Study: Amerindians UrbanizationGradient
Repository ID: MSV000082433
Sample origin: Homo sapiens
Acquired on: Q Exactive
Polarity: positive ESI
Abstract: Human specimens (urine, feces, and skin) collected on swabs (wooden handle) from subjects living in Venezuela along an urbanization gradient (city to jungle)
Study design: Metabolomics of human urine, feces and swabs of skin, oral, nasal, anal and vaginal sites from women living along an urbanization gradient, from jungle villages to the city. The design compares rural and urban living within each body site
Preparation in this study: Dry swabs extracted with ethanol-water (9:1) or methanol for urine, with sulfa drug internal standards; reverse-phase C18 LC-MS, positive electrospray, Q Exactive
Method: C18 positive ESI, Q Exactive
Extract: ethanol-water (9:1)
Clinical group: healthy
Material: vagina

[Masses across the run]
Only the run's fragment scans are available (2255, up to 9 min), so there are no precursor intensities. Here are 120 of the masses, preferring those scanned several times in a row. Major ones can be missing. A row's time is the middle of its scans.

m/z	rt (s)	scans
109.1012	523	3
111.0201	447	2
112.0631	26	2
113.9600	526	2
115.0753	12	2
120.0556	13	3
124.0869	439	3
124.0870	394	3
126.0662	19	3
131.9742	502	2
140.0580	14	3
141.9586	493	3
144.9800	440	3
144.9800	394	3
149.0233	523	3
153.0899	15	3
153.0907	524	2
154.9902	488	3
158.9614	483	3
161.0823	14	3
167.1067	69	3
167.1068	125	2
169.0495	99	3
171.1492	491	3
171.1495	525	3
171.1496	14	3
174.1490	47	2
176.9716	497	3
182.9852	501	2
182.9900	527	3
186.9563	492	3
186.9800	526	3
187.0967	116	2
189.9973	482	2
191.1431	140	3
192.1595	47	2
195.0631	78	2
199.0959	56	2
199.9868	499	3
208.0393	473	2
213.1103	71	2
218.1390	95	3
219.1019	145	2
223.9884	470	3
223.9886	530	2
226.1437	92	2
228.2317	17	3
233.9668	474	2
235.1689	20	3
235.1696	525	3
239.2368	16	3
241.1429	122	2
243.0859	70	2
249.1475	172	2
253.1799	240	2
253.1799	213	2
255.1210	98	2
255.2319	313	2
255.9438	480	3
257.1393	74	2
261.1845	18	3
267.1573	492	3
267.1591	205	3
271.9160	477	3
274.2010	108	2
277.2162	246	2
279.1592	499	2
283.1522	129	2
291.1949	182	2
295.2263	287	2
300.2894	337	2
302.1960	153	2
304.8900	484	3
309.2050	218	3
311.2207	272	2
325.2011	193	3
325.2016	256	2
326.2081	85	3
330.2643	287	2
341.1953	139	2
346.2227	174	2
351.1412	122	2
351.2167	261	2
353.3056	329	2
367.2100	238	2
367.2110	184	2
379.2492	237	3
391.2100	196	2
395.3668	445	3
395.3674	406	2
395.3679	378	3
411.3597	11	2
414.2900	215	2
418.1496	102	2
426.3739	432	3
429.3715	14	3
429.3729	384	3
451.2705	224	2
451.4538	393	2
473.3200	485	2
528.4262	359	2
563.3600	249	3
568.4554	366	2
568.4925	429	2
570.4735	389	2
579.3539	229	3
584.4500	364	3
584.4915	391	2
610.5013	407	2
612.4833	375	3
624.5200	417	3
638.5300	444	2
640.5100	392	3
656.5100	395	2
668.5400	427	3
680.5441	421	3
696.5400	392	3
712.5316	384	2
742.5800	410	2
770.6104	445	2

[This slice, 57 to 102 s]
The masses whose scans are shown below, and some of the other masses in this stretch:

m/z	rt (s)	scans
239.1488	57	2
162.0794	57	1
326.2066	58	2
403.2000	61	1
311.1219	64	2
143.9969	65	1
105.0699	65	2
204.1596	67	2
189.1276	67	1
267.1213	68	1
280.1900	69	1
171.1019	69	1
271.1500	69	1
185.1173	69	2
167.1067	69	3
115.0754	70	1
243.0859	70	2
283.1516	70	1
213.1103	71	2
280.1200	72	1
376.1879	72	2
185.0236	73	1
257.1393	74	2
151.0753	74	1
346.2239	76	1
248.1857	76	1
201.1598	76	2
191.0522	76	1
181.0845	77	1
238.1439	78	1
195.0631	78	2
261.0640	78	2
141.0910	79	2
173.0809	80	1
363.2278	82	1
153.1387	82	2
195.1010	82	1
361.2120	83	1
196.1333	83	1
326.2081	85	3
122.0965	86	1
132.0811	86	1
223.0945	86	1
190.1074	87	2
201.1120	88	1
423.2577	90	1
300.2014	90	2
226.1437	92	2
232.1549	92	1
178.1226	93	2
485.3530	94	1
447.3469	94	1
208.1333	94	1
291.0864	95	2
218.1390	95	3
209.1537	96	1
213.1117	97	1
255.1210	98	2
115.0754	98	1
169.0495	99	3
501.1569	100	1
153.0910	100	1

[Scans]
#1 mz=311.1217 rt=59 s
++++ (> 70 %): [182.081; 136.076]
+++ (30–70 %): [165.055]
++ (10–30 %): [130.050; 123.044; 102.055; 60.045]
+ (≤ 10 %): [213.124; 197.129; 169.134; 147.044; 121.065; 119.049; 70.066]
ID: Ion formula probably C12H20N2NaO6+. This ion alone may not settle the call. Confidence 0.63.
Assigned peaks: m/z 213.124 C10H17N2O3+ (C2H3NaO3 lost); m/z 182.081 C9H12NO3+ (C3H8NNaO3 lost); m/z 165.055 C9H9O3+; m/z 147.044 C9H7O2+; m/z 136.076 C8H10NO+ (C4H10NNaO5 lost); m/z 130.050 C5H8NO3+ (C7H12NNaO3 lost); m/z 123.044 C7H7O2+ (C5H13N2NaO4 lost); m/z 119.049 C8H7O+; m/z 102.055 C4H8NO2+; m/z 70.066 C4H8N+; m/z 60.045 C2H6NO+

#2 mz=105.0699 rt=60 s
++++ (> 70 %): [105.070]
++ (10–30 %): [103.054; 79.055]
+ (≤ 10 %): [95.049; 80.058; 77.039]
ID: Ion formula C8H9+; adduct and structure open.

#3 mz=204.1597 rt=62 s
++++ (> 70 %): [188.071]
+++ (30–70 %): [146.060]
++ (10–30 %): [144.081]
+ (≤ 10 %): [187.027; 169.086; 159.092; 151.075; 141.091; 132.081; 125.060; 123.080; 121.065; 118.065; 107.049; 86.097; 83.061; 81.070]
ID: Ion formula probably C10H22NO3+. A better scan would help confirm this. Much of the strong signal is not assigned to this ion.

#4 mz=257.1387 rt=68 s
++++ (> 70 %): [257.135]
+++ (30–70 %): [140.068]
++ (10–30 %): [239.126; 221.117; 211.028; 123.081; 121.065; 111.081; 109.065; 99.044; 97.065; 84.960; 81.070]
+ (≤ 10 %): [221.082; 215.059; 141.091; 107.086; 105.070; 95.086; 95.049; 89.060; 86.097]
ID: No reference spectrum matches. No formula scored well. Mass differences fit 2 H2O to 221.117, C6H10O4 to 111.081, C6H10O5 to 95.086. Fragments with one fitting formula: 141.091 C8H13O2+, 121.065 C8H9O+, 109.065 C7H9O+, 107.086 C8H11+, 105.070 C8H9+, 95.086 C7H11+, 95.049 C6H7O+, 89.060 C4H9O2+, 86.097 C5H12N+, 81.070 C6H9+.

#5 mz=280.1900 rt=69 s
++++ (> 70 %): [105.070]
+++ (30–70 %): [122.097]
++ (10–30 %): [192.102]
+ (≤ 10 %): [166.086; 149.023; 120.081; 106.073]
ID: Ion formula probably C16H26NO3+. Confidence 0.65.
Assigned peaks: m/z 192.102 C11H14NO2+ (C5H12O lost); m/z 149.023 C8H5O3+; m/z 122.097 C8H12N+ (C8H14O3 lost); m/z 120.081 C8H10N+ (C8H16O3 lost); m/z 105.070 C8H9+ (C8H17NO3 lost)

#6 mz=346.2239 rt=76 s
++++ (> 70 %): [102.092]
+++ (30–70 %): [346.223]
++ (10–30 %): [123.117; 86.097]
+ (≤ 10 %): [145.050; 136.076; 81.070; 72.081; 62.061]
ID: Likely formula C17H31NO6 ([M+H]+, ion C17H32NO6+). Confidence 0.97.
Assigned peaks: m/z 346.223 precursor; m/z 136.076 C8H10NO+; m/z 123.117 C9H15+; m/z 102.092 C5H12NO+; m/z 86.097 C5H12N+; m/z 81.070 C6H9+; m/z 62.061 C2H8NO+
Structure candidates for C17H31NO6 [M+H]+, most likely first: 0.16 CC1(C)CC(OC(=O)CCC(=O)OCCO)CC(C)(C)N1CCO (in silico); 0.05 CC1(C)CC(OCCOC(=O)CCC(=O)O)CC(C)(C)N1CCO (in silico); 0.79 none of these

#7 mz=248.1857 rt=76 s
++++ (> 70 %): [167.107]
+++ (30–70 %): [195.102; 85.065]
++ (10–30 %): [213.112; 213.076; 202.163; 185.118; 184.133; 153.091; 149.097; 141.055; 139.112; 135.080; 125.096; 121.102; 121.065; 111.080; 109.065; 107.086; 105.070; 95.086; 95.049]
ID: Likely formula C12H22O4 ([M+NH4]+, ion C12H26NO4+). Confidence 0.93.
Assigned peaks: m/z 185.118 C10H17O3+; m/z 184.133 C10H18NO2+; m/z 167.107 C10H15O2+; m/z 153.091 C9H13O2+; m/z 149.097 C10H13O+; m/z 139.112 C9H15O+; m/z 135.080 C9H11O+; m/z 121.065 C8H9O+; m/z 111.080 C7H11O+; m/z 109.065 C7H9O+; m/z 107.086 C8H11+; m/z 105.070 C8H9+; m/z 95.086 C7H11+; m/z 95.049 C6H7O+; m/z 85.065 C5H9O+ (C7H17NO3 lost)

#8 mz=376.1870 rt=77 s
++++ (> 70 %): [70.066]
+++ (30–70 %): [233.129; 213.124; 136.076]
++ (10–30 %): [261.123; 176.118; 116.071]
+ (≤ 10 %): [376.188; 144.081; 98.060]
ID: Likely Tyr-Pro-Pro, NC(Cc1ccc(O)cc1)C(=O)N1CCCC1C(=O)N1CCCC1C(=O)O or a close isomer (C19H25N3O5, [M+H]+). Confidence 0.75. Class: Polypeptides.
Assigned peaks: m/z 376.188 precursor; m/z 261.123 C14H17N2O3+ (C5H9NO2 lost); m/z 233.129 C13H17N2O2+ (C6H9NO3 lost); m/z 213.124 C10H17N2O3+ (C9H9NO2 lost); m/z 176.118 C10H14N3+; m/z 144.081 C10H10N+; m/z 136.076 C8H10NO+; m/z 116.071 C5H10NO2+; m/z 70.066 C4H8N+

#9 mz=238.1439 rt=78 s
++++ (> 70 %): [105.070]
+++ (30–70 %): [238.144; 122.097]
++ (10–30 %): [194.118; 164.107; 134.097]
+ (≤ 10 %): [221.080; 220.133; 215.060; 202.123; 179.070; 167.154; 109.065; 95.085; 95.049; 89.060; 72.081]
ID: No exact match. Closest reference: a known compound, OCC(O)C(O)C(O)CNCCc1ccccc1 ([M+H]+ 256.1543), shifted by -18.0106 (-H2O). That gives C13H20NO3+. The formula is firmer than the structure.
Assigned peaks: m/z 238.144 precursor; m/z 220.133 C13H18NO2+ (H2O lost); m/z 202.123 C13H16NO+ (2 H2O lost); m/z 164.107 C10H14NO+ (C3H6O2 lost); m/z 134.097 C9H12N+ (C4H8O3 lost); m/z 122.097 C8H12N+ (C5H8O3 lost); m/z 105.070 C8H9+ (C5H11NO3 lost)

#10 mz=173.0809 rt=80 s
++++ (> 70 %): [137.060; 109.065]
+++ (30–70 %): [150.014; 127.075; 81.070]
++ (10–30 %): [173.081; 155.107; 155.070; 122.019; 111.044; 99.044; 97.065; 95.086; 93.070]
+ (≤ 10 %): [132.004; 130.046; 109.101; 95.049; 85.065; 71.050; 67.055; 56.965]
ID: Ion formula C8H13O4+; adduct and structure open. Confidence 0.99.
Assigned peaks: m/z 173.081 precursor; m/z 155.070 C8H11O3+ (H2O lost); m/z 137.060 C8H9O2+ (2 H2O lost); m/z 127.075 C7H11O2+ (CH2O2 lost); m/z 111.044 C6H7O2+ (C2H6O2 lost); m/z 109.065 C7H9O+ (CH2O2 + H2O lost); m/z 99.044 C5H7O2+ (C3H6O2 lost); m/z 97.065 C6H9O+ (C2H4O3 lost); m/z 95.086 C7H11+ (CH2O4 lost); m/z 95.049 C6H7O+ (C2H6O3 lost); m/z 93.070 C7H9+ (CH4O4 lost); m/z 85.065 C5H9O+ (C3H4O3 lost); m/z 81.070 C6H9+ (C2H4O4 lost); m/z 71.050 C4H7O+ (C4H6O3 lost); m/z 67.055 C5H7+ (C3H6O4 lost)

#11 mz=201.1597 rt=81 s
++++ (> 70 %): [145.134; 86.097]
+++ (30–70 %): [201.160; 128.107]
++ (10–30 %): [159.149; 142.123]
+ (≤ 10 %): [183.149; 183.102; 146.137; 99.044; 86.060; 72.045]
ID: C10H20N2O2, [M+H]+, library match (level 2). SMILES C(C)(=O)NCCCCCNC(=O)CC.
Assigned peaks: m/z 201.160 precursor; m/z 183.149 C10H19N2O+ (H2O lost); m/z 159.149 C8H19N2O+ (C2H2O lost); m/z 145.134 C7H17N2O+ (piece *NCCCCCNC(C)=O); m/z 142.123 C8H16NO+ (piece *CCCCCNC(=O)CC); m/z 128.107 C7H14NO+ (C3H7NO lost); m/z 86.097 C5H12N+ (C5H9NO2 lost); m/z 86.060 C4H8NO+ (C6H13NO lost); m/z 72.045 C3H6NO+ (C7H15NO lost)

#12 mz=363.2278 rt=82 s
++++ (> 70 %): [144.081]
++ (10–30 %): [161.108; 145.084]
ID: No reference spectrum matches. No formula scored well. Fragments with one fitting formula: 161.108 C10H13N2+, 144.081 C10H10N+.

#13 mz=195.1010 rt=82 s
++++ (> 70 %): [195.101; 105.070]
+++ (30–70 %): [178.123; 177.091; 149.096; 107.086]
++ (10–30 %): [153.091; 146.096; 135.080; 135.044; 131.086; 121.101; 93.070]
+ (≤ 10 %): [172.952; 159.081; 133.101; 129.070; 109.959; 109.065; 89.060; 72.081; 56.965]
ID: Likely formula C11H14O3 ([M+H]+, ion C11H15O3+). Confidence 0.90.
Assigned peaks: m/z 195.101 precursor; m/z 177.091 C11H13O2+ (H2O lost); m/z 159.081 C11H11O+ (2 H2O lost); m/z 153.091 C9H13O2+ (C2H2O lost); m/z 149.096 C10H13O+ (CH2O2 lost); m/z 135.080 C9H11O+ (C2H4O2 lost); m/z 135.044 C8H7O2+ (C3H8O lost); m/z 131.086 C10H11+ (CH2O2 + H2O lost); m/z 129.070 C10H9+; m/z 109.065 C7H9O+ (C4H6O2 lost); m/z 107.086 C8H11+ (C3H4O3 lost); m/z 105.070 C8H9+ (C3H6O3 lost); m/z 93.070 C7H9+ (C4H6O3 lost)

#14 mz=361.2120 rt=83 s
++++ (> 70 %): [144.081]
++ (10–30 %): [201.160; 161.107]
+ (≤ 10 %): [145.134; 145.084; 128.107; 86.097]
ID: Likely formula C20H28N2O4 ([M+H]+, ion C20H29N2O4+). Confidence 0.94.
Assigned peaks: m/z 201.160 C10H21N2O2+ (C10H8O2 lost); m/z 161.107 C10H13N2+; m/z 145.134 C7H17N2O+; m/z 144.081 C10H10N+; m/z 86.097 C5H12N+
Structure candidates for C20H28N2O4 [M+H]+, most likely first: 0.14 O=C(CCCCCCCC(O)C(=O)O)NCCc1c[nH]c2ccccc12 (in silico); 0.05 O=C(O)CCCCCCC(O)CC(=O)NCCc1c[nH]c2ccccc12 (in silico); 0.81 none of these

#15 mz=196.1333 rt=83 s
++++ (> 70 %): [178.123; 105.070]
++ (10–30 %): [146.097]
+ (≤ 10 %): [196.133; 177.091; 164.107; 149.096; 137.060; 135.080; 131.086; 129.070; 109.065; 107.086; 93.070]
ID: Ion formula C11H18NO2+; adduct and structure open. Confidence 1.00.
Assigned peaks: m/z 196.133 precursor; m/z 178.123 C11H16NO+ (H2O lost); m/z 149.096 C10H13O+ (CH5NO lost); m/z 146.097 C10H12N+; m/z 135.080 C9H11O+ (C2H7NO lost); m/z 129.070 C10H9+; m/z 107.086 C8H11+ (C3H7NO2 lost); m/z 105.070 C8H9+ (C3H9NO2 lost); m/z 93.070 C7H9+ (C4H9NO2 lost)

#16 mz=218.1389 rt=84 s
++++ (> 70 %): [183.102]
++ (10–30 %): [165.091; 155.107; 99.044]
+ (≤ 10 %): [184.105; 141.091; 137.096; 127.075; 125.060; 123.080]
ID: Likely formula C10H16O4 ([M+NH4]+, ion C10H20NO4+). Confidence 0.99.
Assigned peaks: m/z 183.102 C10H15O3+ (H2O + NH3 lost); m/z 165.091 C10H13O2+ (2 H2O + NH3 lost); m/z 155.107 C9H15O2+ (CH5NO2 lost); m/z 141.091 C8H13O2+ (C2H7NO2 lost); m/z 137.096 C9H13O+; m/z 127.075 C7H11O2+ (C3H9NO2 lost); m/z 99.044 C5H7O2+ (C5H13NO2 lost)
Structure candidates for C10H16O4 [M+NH4]+, most likely first: 0.18 6,9-dioxo-decanoic acid, CC(=O)CCC(=O)CCCCC(=O)O; 0.82 none of these

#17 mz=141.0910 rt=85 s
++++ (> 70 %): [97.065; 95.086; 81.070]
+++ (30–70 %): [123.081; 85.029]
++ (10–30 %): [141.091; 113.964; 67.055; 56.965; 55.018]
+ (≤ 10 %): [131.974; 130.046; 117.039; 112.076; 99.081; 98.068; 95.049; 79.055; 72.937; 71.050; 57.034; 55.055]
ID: Ion formula C8H13O2+; adduct and structure open. Confidence 1.00.
Assigned peaks: m/z 141.091 precursor; m/z 99.081 C6H11O+ (C2H2O lost); m/z 97.065 C6H9O+ (C2H4O lost); m/z 95.086 C7H11+ (CH2O2 lost); m/z 95.049 C6H7O+ (C2H6O lost); m/z 85.029 C4H5O2+ (C4H8 lost); m/z 81.070 C6H9+ (C2H4O2 lost); m/z 79.055 C6H7+ (C2H6O2 lost); m/z 71.050 C4H7O+ (C4H6O lost); m/z 67.055 C5H7+ (C3H6O2 lost); m/z 57.034 C3H5O+ (C5H8O lost); m/z 55.055 C4H7+ (C4H6O2 lost); m/z 55.018 C3H3O+ (C5H10O lost)

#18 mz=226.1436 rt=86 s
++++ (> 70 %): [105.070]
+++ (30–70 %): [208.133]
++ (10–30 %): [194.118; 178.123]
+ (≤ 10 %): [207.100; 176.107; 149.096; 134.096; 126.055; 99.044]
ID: Likely formula C12H19NO3 ([M+H]+, ion C12H20NO3+). Confidence 0.97.
Assigned peaks: m/z 208.133 C12H18NO2+ (H2O lost); m/z 194.118 C11H16NO2+ (CH4O lost); m/z 178.123 C11H16NO+ (CH4O2 lost); m/z 126.055 C6H8NO2+ (C6H12O lost); m/z 105.070 C8H9+ (C4H11NO3 lost)

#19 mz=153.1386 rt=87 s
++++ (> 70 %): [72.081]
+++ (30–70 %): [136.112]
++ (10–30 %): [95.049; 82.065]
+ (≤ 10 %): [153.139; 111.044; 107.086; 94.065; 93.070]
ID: Ion formula C9H17N2+; adduct and structure open. Confidence 1.00.
Assigned peaks: m/z 153.139 precursor; m/z 136.112 C9H14N+ (NH3 lost); m/z 82.065 C5H8N+ (C4H9N lost); m/z 72.081 C4H10N+ (C5H7N lost)

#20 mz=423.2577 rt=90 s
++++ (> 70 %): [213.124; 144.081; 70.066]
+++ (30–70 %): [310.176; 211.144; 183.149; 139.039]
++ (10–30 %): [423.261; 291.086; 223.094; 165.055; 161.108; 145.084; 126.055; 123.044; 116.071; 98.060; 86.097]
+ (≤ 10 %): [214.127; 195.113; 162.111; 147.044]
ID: Likely formula C21H34N4O5 ([M+H]+, ion C21H35N4O5+). Confidence 0.98. Class: Polypeptides.
Assigned peaks: m/z 423.261 precursor; m/z 310.176 C15H24N3O4+ (C6H11NO lost); m/z 223.094 C10H13N3O3+•; m/z 213.124 C10H17N2O3+; m/z 211.144 C11H19N2O2+; m/z 195.113 C10H15N2O2+; m/z 183.149 C10H19N2O+; m/z 165.055 C9H9O3+; m/z 161.108 C10H13N2+; m/z 147.044 C9H7O2+; m/z 144.081 C10H10N+; m/z 139.039 C7H7O3+; m/z 126.055 C6H8NO2+; m/z 123.044 C7H7O2+; m/z 116.071 C5H10NO2+; m/z 98.060 C5H8NO+; m/z 86.097 C5H12N+; m/z 70.066 C4H8N+

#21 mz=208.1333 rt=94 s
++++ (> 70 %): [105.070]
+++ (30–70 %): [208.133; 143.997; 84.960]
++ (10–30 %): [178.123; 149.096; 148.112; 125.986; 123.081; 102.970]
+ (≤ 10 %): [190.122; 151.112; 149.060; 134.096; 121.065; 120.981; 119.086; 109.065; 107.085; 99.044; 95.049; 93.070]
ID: Appears at about the same time as scan 18, and together they fit one molecule, C12H19NO3, as [M+H]+ there and [M+H-H2O]+ here. So this ion is probably C12H18NO2+.
Assigned peaks: m/z 208.133 precursor; m/z 190.122 C12H16NO+ (H2O lost); m/z 178.123 C11H16NO+ (CH2O lost); m/z 151.112 C10H15O+ (C2H3NO lost); m/z 149.096 C10H13O+ (C2H5NO lost); m/z 149.060 C9H9O2+ (C3H9N lost); m/z 148.112 C10H14N+ (C2H4O2 lost); m/z 134.096 C9H12N+ (C3H6O2 lost); m/z 121.065 C8H9O+ (C4H9NO lost); m/z 119.086 C9H11+ (C3H7NO2 lost); m/z 109.065 C7H9O+ (C5H9NO lost); m/z 107.085 C8H11+ (C4H7NO2 lost); m/z 105.070 C8H9+ (C4H9NO2 lost); m/z 99.044 C5H7O2+ (C7H11N lost); m/z 95.049 C6H7O+ (C6H11NO lost); m/z 93.070 C7H9+ (C5H9NO2 lost)

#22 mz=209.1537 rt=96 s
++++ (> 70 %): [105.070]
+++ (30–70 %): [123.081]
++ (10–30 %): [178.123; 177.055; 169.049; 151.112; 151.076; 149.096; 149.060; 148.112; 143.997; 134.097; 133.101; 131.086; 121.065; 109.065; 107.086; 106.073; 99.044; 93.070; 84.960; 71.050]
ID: Likely formula C13H20O2 ([M+H]+, ion C13H21O2+). Confidence 0.80.
Assigned peaks: m/z 151.112 C10H15O+ (C3H6O lost); m/z 151.076 C9H11O2+ (C4H10 lost); m/z 149.096 C10H13O+ (C3H8O lost); m/z 131.086 C10H11+; m/z 121.065 C8H9O+ (C5H12O lost); m/z 109.065 C7H9O+ (C6H12O lost); m/z 107.086 C8H11+ (C5H10O2 lost); m/z 105.070 C8H9+ (C5H12O2 lost); m/z 99.044 C5H7O2+ (C8H14 lost); m/z 93.070 C7H9+ (C6H12O2 lost); m/z 71.050 C4H7O+ (C9H14O lost)

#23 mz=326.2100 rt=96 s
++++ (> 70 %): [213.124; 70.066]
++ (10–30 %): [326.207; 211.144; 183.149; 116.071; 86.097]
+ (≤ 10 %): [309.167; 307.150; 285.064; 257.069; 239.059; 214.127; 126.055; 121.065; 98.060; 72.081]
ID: [M+H]+ of C16H27N3O4; a weak lead is Ile-Pro-Pro, CCC(C)C(N)C(=O)N1CCCC1C(=O)N1CCCC1C(=O)O or something close to it. Confidence 0.56.
Assigned peaks: m/z 326.207 precursor; m/z 213.124 C10H17N2O3+ (C6H11NO lost); m/z 211.144 C11H19N2O2+ (C5H9NO2 lost); m/z 183.149 C10H19N2O+ (C6H9NO3 lost); m/z 126.055 C6H8NO2+; m/z 121.065 C8H9O+; m/z 116.071 C5H10NO2+; m/z 98.060 C5H8NO+; m/z 86.097 C5H12N+; m/z 70.066 C4H8N+

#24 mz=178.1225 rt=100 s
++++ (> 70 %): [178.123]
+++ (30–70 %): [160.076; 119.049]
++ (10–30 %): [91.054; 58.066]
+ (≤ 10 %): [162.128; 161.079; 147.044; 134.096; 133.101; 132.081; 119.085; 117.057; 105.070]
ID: Likely formula C11H16NO ([M]+, ion C11H16NO+). Confidence 0.77.
Assigned peaks: m/z 178.123 precursor; m/z 134.096 C9H12N+ (C2H4O lost); m/z 132.081 C9H10N+ (C2H6O lost); m/z 119.049 C8H7O+ (C3H9N lost); m/z 105.070 C8H9+ (C3H7NO lost); m/z 91.054 C7H7+ (C4H9NO lost); m/z 58.066 C3H8N+ (C8H8O lost)
Structure candidates for C11H16NO [M]+, most likely first: 0.19 (2-formylphenyl)methyl-trimethylazanium, C[N+](C)(C)Cc1ccccc1C=O; 0.05 (3-formylphenyl)methyl-trimethylazanium, C[N+](C)(C)Cc1cccc(C=O)c1; 0.03 trimethyl(phenacyl)azanium, C[N+](C)(C)CC(=O)c1ccccc1; 0.73 none of these

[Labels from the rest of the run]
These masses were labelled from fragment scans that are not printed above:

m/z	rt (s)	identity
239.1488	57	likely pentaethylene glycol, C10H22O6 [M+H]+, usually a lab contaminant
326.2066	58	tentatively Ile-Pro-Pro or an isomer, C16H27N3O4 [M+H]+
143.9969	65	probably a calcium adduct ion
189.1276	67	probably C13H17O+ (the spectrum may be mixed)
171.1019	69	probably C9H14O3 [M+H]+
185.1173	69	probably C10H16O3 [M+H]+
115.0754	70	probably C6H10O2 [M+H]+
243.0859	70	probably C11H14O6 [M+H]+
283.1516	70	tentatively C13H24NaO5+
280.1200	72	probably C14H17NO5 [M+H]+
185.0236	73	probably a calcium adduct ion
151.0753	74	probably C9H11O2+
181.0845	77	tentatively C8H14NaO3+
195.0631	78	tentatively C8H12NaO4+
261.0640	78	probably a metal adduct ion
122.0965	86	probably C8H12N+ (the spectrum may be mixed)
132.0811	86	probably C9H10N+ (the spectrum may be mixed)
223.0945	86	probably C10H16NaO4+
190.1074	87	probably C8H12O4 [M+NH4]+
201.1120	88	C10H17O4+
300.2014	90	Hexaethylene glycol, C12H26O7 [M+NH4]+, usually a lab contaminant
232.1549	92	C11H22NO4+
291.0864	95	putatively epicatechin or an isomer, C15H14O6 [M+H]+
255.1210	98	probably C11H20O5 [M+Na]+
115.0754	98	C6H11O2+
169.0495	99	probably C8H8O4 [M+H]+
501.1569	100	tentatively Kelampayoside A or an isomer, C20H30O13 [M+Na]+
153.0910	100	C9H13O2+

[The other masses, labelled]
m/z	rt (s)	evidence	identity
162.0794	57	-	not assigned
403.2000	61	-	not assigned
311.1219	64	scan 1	tentatively C12H20N2NaO6+
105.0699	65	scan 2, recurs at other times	probably C8H9+ (perhaps background, or a peak's tail)
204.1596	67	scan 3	tentatively C10H22NO3+ (the spectrum may be mixed)
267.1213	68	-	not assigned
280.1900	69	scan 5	tentatively C16H26NO3+
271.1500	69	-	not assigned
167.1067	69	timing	probably [M+H-H2O]+ of the molecule that gives 185.1173 (C10H16O3)
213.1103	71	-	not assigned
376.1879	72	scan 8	likely Tyr-Pro-Pro or an isomer, C19H25N3O5 [M+H]+
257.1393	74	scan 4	not assigned
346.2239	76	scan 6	probably C17H31NO6 [M+H]+
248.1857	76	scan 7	probably C12H22O4 [M+NH4]+
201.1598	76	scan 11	putatively CCC(=O)NCCCCCNC(C)=O, C10H20N2O2 [M+H]+
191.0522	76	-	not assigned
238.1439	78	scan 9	C13H20NO3+
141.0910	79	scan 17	C8H13O2+
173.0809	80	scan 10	C8H13O4+
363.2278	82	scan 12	not assigned
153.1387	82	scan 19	C9H17N2+
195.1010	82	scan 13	probably C11H14O3 [M+H]+
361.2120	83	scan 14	probably C20H28N2O4 [M+H]+
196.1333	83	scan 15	C11H18NO2+
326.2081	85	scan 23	tentatively Ile-Pro-Pro or an isomer, C16H27N3O4 [M+H]+
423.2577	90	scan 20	probably C21H34N4O5 [M+H]+
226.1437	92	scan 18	probably C12H19NO3 [M+H]+
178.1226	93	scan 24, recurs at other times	probably C11H16NO [M]+ (perhaps background, or a peak's tail)
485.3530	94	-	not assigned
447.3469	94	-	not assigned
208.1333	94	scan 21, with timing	probably [M+H-H2O]+ of the molecule that gives 226.1437 (C12H19NO3)
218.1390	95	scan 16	probably C10H16O4 [M+NH4]+
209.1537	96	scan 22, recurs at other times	probably C13H20O2 [M+H]+ (perhaps background, or a peak's tail)
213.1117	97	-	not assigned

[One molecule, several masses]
- At 69 s, 2 masses probably come from one molecule, C10H16O3: 185.1173 [M+H]+ and 167.1067 [M+H-H2O]+.
- At 92 s, 2 masses probably come from one molecule, C12H19NO3: 226.1437 [M+H]+ and 208.1333 [M+H-H2O]+.